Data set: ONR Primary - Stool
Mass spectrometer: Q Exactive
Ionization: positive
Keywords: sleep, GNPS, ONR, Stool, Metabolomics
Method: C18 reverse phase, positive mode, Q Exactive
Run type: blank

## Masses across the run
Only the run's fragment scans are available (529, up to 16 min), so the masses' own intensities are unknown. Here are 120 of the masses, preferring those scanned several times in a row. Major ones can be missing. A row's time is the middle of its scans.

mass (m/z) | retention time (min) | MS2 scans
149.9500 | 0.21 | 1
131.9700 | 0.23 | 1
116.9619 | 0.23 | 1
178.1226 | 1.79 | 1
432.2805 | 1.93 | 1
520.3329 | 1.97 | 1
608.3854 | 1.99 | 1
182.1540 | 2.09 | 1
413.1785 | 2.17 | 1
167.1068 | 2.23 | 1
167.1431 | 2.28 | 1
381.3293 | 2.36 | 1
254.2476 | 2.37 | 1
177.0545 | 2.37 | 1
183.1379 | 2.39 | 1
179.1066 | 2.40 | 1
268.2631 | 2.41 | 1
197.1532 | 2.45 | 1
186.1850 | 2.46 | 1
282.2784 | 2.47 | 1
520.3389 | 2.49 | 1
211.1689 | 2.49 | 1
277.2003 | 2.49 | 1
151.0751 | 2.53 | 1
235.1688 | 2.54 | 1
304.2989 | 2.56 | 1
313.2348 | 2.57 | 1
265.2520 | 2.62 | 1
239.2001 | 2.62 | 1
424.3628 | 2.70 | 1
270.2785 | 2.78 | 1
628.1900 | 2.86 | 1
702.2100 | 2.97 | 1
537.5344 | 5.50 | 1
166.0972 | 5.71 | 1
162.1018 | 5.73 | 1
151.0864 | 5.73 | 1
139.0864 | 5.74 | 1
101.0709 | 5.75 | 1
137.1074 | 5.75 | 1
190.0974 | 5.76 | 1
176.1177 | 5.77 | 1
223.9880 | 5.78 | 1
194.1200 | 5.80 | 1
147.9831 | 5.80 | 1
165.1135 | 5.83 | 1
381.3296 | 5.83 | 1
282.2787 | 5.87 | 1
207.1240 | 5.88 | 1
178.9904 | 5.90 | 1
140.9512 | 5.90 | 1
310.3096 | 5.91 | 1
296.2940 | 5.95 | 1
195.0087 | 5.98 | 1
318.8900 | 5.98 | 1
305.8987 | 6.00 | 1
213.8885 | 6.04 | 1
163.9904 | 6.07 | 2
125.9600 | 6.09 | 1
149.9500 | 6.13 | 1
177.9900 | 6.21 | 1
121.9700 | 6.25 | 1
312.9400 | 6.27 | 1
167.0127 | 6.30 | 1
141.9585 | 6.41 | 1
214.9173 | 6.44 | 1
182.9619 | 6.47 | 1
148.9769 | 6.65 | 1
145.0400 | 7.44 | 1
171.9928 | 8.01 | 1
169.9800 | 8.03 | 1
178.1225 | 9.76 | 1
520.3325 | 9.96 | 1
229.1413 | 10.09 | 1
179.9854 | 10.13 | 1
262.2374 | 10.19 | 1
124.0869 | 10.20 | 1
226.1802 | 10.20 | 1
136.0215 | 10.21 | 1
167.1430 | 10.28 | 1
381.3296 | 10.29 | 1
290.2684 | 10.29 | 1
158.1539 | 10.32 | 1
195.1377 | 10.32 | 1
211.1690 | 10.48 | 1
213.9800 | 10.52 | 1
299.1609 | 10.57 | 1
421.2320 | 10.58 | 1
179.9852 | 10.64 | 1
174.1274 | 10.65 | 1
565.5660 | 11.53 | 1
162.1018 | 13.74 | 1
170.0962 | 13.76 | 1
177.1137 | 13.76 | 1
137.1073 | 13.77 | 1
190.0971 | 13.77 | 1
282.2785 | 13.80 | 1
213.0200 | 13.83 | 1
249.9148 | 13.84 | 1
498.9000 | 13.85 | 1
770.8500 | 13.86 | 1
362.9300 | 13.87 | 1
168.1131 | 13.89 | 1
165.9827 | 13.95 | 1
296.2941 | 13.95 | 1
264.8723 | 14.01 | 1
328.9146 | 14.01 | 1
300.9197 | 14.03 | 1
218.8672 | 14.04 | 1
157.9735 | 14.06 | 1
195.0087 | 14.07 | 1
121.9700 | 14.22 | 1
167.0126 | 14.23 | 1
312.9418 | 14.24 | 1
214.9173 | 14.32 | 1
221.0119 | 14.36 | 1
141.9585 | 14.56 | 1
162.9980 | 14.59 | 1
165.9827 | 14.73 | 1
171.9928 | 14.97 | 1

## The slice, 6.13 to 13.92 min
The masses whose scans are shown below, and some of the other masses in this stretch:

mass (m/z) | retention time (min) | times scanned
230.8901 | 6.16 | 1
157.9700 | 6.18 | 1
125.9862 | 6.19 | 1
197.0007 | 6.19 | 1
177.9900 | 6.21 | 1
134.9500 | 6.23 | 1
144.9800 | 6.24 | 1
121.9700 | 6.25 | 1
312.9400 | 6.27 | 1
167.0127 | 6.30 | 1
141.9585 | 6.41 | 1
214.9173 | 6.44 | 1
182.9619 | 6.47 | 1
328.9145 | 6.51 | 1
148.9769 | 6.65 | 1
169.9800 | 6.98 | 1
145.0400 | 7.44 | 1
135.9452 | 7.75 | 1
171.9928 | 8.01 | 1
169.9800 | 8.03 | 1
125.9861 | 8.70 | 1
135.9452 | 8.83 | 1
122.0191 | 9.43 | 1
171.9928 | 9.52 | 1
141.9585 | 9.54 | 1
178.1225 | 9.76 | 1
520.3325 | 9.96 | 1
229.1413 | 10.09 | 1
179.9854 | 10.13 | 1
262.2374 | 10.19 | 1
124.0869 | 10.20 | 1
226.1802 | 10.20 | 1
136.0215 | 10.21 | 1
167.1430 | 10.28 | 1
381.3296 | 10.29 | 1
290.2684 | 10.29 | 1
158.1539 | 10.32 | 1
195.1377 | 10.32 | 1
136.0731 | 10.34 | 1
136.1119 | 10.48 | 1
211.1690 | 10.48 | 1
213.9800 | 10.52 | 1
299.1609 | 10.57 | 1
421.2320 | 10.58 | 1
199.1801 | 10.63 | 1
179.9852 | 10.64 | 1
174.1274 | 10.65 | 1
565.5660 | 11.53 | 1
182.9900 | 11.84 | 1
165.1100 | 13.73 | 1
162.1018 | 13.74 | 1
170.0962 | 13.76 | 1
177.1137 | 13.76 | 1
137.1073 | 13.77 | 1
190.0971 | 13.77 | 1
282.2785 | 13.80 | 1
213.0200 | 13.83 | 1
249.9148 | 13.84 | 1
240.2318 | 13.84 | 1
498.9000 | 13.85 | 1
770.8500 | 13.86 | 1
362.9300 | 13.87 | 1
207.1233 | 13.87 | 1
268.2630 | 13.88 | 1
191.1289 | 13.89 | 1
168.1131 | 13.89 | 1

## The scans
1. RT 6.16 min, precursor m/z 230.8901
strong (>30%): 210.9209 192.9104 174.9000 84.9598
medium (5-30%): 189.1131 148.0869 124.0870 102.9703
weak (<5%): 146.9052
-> Reads as inorganic or metal-containing ion.

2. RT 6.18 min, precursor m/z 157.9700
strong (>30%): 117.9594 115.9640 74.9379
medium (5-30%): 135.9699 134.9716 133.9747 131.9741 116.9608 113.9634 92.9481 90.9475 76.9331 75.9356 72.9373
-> Reads as inorganic or metal-containing ion.

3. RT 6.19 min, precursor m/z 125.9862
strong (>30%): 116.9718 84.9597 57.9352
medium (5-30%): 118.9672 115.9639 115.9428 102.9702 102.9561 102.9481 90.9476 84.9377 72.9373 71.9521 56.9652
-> Reads as inorganic or metal-containing ion.

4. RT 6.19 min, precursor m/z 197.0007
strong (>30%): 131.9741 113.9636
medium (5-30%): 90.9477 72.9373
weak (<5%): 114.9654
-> Reads as inorganic or metal-containing ion.

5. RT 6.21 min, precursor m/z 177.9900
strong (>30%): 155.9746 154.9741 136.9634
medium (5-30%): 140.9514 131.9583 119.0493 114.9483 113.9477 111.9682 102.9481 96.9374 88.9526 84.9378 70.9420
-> Reads as inorganic or metal-containing ion.

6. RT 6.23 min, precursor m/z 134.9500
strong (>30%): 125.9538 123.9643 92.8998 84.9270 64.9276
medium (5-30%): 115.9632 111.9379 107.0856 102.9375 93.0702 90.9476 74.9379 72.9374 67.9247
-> Reads as inorganic or metal-containing ion.

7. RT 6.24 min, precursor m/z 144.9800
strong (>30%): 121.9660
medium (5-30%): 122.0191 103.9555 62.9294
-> Reads as inorganic or metal-containing ion.

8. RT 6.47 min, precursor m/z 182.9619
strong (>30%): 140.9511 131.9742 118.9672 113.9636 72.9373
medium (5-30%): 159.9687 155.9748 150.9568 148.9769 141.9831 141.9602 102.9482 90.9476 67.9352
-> Reads as inorganic or metal-containing ion.

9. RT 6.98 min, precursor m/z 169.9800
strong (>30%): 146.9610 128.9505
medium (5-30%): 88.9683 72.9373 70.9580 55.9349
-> Reads as inorganic or metal-containing ion.

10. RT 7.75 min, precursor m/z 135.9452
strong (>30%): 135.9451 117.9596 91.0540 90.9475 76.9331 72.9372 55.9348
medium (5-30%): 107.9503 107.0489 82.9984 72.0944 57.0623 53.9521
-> Reads as inorganic or metal-containing ion.

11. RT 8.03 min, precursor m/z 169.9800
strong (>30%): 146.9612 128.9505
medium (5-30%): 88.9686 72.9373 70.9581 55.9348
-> Reads as inorganic or metal-containing ion.

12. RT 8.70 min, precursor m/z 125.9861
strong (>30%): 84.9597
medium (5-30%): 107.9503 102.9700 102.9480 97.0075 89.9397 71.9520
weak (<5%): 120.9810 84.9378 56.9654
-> Reads as inorganic or metal-containing ion.

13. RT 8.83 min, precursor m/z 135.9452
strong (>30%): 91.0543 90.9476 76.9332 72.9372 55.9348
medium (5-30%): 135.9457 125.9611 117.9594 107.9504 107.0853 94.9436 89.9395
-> Reads as inorganic or metal-containing ion.

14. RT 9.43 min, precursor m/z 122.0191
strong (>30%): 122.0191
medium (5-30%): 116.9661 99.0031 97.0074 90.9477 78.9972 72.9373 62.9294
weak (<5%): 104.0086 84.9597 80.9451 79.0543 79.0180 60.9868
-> Precursor loses H2O to 104.0086.

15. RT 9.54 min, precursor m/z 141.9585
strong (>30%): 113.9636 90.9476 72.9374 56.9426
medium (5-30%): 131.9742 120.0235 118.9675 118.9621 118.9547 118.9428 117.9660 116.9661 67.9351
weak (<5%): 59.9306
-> Reads as inorganic or metal-containing ion.

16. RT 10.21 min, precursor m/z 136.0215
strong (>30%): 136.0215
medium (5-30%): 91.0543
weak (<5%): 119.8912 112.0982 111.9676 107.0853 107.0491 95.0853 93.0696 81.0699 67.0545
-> Reads as inorganic or metal-containing ion. A better scan would help confirm this.

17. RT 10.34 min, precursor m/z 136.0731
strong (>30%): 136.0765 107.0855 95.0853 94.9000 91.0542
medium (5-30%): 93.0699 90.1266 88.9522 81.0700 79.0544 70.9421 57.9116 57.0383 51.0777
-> No confident match or formula.

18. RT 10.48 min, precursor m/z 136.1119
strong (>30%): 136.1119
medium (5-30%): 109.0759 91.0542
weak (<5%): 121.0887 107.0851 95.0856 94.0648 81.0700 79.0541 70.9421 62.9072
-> The ion is C9H14N+.
Peaks:
- 79.0541 C6H7+ loss of C3H7N
- 81.0700 C6H9+ loss of C3H5N
- 91.0542 C7H7+ loss of C2H7N
- 94.0648 C6H8N+ loss of C3H6
- 95.0856 C7H11+ loss of C2H3N
- 107.0851 C8H11+ loss of CH3N
- 121.0887 C8H11N+•
- 136.1119 precursor

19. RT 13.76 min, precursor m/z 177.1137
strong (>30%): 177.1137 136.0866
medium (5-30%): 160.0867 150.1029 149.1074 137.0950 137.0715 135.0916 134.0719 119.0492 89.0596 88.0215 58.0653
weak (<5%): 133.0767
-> The ion is C9H13N4+.
Peaks:
- 58.0653 C3H8N+
- 133.0767 C8H9N2+ loss of CH4N2
- 134.0719 C7H8N3+ loss of C2H5N
- 135.0916 C8H11N2+ loss of CH2N2
- 136.0866 C7H10N3+ loss of C2H3N
- 137.0950 C7H11N3+•
- 150.1029 C8H12N3+ loss of HCN
- 160.0867 C9H10N3+ loss of NH3
- 177.1137 precursor

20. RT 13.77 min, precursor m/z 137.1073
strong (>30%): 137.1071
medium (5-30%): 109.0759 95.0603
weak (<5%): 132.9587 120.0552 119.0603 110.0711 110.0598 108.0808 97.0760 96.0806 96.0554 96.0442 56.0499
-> The ion is C8H13N2+.
Peaks:
- 56.0499 C3H6N+ loss of C5H7N
- 95.0603 C5H7N2+ loss of C3H6
- 96.0806 C6H10N+ loss of C2H3N
- 97.0760 C5H9N2+ loss of C3H4
- 108.0808 C7H10N+ loss of CH3N
- 109.0759 C6H9N2+ loss of C2H4
- 137.1071 precursor

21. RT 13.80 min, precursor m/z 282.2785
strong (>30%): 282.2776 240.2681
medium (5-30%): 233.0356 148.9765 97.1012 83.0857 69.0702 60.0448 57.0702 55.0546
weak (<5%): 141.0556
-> The ion is C18H36NO+.
Ranked candidates:
- N-[(E)-hexadec-2-enyl]acetamide, CCCCCCCCCCCCCC=CCNC(C)=O as [M+H]+ 0.26
- N-[(2S,3R)-3-hydroxyhexadecan-2-yl]acetamide, CCCCCCCCCCCCCC(O)C(C)NC(C)=O as [M+H-H2O]+ 0.08
- something else 0.66
Peaks:
- 55.0546 C4H7+
- 57.0702 C4H9+
- 60.0448 C2H6NO+
- 69.0702 C5H9+
- 83.0857 C6H11+
- 97.1012 C7H13+
- 240.2681 C16H34N+ loss of C2H2O
- 282.2776 precursor

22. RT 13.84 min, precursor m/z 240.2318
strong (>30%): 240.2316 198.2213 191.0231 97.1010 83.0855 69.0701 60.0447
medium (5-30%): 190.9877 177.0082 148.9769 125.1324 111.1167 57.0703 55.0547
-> The ion is C15H30NO+.
Peaks:
- 55.0547 C4H7+
- 57.0703 C4H9+
- 60.0447 C2H6NO+
- 69.0701 C5H9+
- 83.0855 C6H11+
- 97.1010 C7H13+
- 111.1167 C8H15+
- 125.1324 C9H17+
- 198.2213 C13H28N+ loss of C2H2O
- 240.2316 precursor

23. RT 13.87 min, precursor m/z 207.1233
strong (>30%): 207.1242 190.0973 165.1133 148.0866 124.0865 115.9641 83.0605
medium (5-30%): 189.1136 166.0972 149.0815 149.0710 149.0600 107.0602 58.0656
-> The ion is C10H15N4O+.
Peaks:
- 58.0656 C3H8N+
- 83.0605 C4H7N2+
- 107.0602 C6H7N2+
- 124.0865 C6H10N3+ loss of C4H5NO
- 148.0866 C8H10N3+ loss of C2H5NO
- 149.0710 C8H9N2O+ loss of C2H6N2
- 149.0815 C7H9N4+ loss of C3H6O
- 165.1133 C8H13N4+ loss of C2H2O
- 166.0972 C8H12N3O+ loss of C2H3N
- 189.1136 C10H13N4+ loss of H2O
- 190.0973 C10H12N3O+ loss of NH3
- 207.1242 precursor

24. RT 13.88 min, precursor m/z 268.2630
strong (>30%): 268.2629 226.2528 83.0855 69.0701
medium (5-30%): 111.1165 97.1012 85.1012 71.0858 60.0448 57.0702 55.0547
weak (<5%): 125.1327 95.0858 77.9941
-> The ion is C17H34NO+.
Peaks:
- 55.0547 C4H7+
- 57.0702 C4H9+
- 60.0448 C2H6NO+
- 69.0701 C5H9+
- 71.0858 C5H11+
- 83.0855 C6H11+
- 85.1012 C6H13+
- 95.0858 C7H11+
- 97.1012 C7H13+
- 111.1165 C8H15+
- 125.1327 C9H17+
- 226.2528 C15H32N+ loss of C2H2O
- 268.2629 precursor

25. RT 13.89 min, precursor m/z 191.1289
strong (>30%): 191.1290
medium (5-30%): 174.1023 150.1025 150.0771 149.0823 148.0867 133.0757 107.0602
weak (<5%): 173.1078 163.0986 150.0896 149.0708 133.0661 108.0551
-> The ion is C10H15N4+.
Peaks:
- 107.0602 C6H7N2+ loss of C4H8N2
- 108.0551 C5H6N3+ loss of C5H9N
- 133.0757 C8H9N2+ loss of C2H6N2
- 148.0867 C8H10N3+ loss of C2H5N
- 149.0823 C7H9N4+ loss of C3H6
- 150.0896 C7H10N4+•
- 150.1025 C8H12N3+ loss of C2H3N
- 163.0986 C8H11N4+ loss of C2H4
- 174.1023 C10H12N3+ loss of NH3
- 191.1290 precursor

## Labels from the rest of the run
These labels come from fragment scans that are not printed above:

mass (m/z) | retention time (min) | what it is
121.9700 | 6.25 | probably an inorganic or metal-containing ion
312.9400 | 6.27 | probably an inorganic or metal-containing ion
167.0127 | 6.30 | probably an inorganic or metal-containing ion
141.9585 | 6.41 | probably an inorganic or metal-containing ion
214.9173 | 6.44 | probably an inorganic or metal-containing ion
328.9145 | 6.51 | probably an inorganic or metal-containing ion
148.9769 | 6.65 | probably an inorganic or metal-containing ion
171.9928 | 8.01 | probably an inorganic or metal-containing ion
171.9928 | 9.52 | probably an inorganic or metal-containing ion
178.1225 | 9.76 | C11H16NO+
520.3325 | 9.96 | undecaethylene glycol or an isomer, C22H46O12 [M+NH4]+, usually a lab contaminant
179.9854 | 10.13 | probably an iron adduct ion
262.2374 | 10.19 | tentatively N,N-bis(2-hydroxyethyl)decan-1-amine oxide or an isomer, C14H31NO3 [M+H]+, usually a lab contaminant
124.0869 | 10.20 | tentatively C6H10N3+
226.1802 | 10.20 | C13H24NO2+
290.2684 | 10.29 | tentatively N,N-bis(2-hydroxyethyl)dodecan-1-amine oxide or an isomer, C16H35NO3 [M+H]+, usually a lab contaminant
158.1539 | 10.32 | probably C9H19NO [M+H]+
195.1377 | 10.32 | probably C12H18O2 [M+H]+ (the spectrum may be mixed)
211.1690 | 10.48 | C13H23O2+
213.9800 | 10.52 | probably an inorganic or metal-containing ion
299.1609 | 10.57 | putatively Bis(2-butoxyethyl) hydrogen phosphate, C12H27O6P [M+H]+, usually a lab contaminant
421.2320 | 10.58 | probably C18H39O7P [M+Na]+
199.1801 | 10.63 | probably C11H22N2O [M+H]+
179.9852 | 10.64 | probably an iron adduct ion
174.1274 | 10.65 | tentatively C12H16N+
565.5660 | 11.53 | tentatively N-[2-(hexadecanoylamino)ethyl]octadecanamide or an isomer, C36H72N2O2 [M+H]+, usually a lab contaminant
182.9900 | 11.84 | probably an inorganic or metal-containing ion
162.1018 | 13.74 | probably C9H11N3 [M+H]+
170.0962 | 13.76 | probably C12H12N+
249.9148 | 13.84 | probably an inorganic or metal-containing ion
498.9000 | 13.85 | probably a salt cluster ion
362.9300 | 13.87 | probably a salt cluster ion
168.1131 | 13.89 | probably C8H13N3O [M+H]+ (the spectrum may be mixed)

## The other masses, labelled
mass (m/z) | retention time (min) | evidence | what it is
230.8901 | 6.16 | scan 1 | probably an inorganic or metal-containing ion
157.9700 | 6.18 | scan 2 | probably an inorganic or metal-containing ion
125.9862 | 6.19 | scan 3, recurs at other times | probably an inorganic or metal-containing ion (perhaps background, or a peak's tail)
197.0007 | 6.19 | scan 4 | probably an inorganic or metal-containing ion
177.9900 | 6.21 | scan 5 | probably an inorganic or metal-containing ion
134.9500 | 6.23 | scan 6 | probably an inorganic or metal-containing ion
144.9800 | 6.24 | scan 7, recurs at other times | probably an inorganic or metal-containing ion (perhaps background, or a peak's tail)
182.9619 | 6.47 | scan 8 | probably an inorganic or metal-containing ion
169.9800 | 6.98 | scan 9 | probably an inorganic or metal-containing ion
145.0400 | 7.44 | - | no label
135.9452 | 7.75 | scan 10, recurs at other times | probably an inorganic or metal-containing ion (perhaps background, or a peak's tail)
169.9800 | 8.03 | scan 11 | probably an inorganic or metal-containing ion
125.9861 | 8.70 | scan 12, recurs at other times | probably an inorganic or metal-containing ion (perhaps background, or a peak's tail)
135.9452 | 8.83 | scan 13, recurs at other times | probably an inorganic or metal-containing ion (perhaps background, or a peak's tail)
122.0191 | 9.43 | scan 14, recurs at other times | no label (perhaps background, or a peak's tail)
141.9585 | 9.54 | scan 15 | probably an inorganic or metal-containing ion
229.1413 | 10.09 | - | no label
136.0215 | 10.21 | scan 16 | probably an inorganic or metal-containing ion
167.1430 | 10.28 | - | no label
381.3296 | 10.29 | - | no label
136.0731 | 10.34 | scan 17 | no label
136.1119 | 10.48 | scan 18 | C9H14N+
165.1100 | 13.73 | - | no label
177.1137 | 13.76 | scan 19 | C9H13N4+
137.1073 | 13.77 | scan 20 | C8H13N2+
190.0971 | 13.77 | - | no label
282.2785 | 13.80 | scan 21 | C18H36NO+
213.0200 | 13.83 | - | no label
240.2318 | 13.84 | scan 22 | C15H30NO+
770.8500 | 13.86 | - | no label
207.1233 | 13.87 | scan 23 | C10H15N4O+
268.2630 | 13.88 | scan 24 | C17H34NO+
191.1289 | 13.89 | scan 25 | C10H15N4+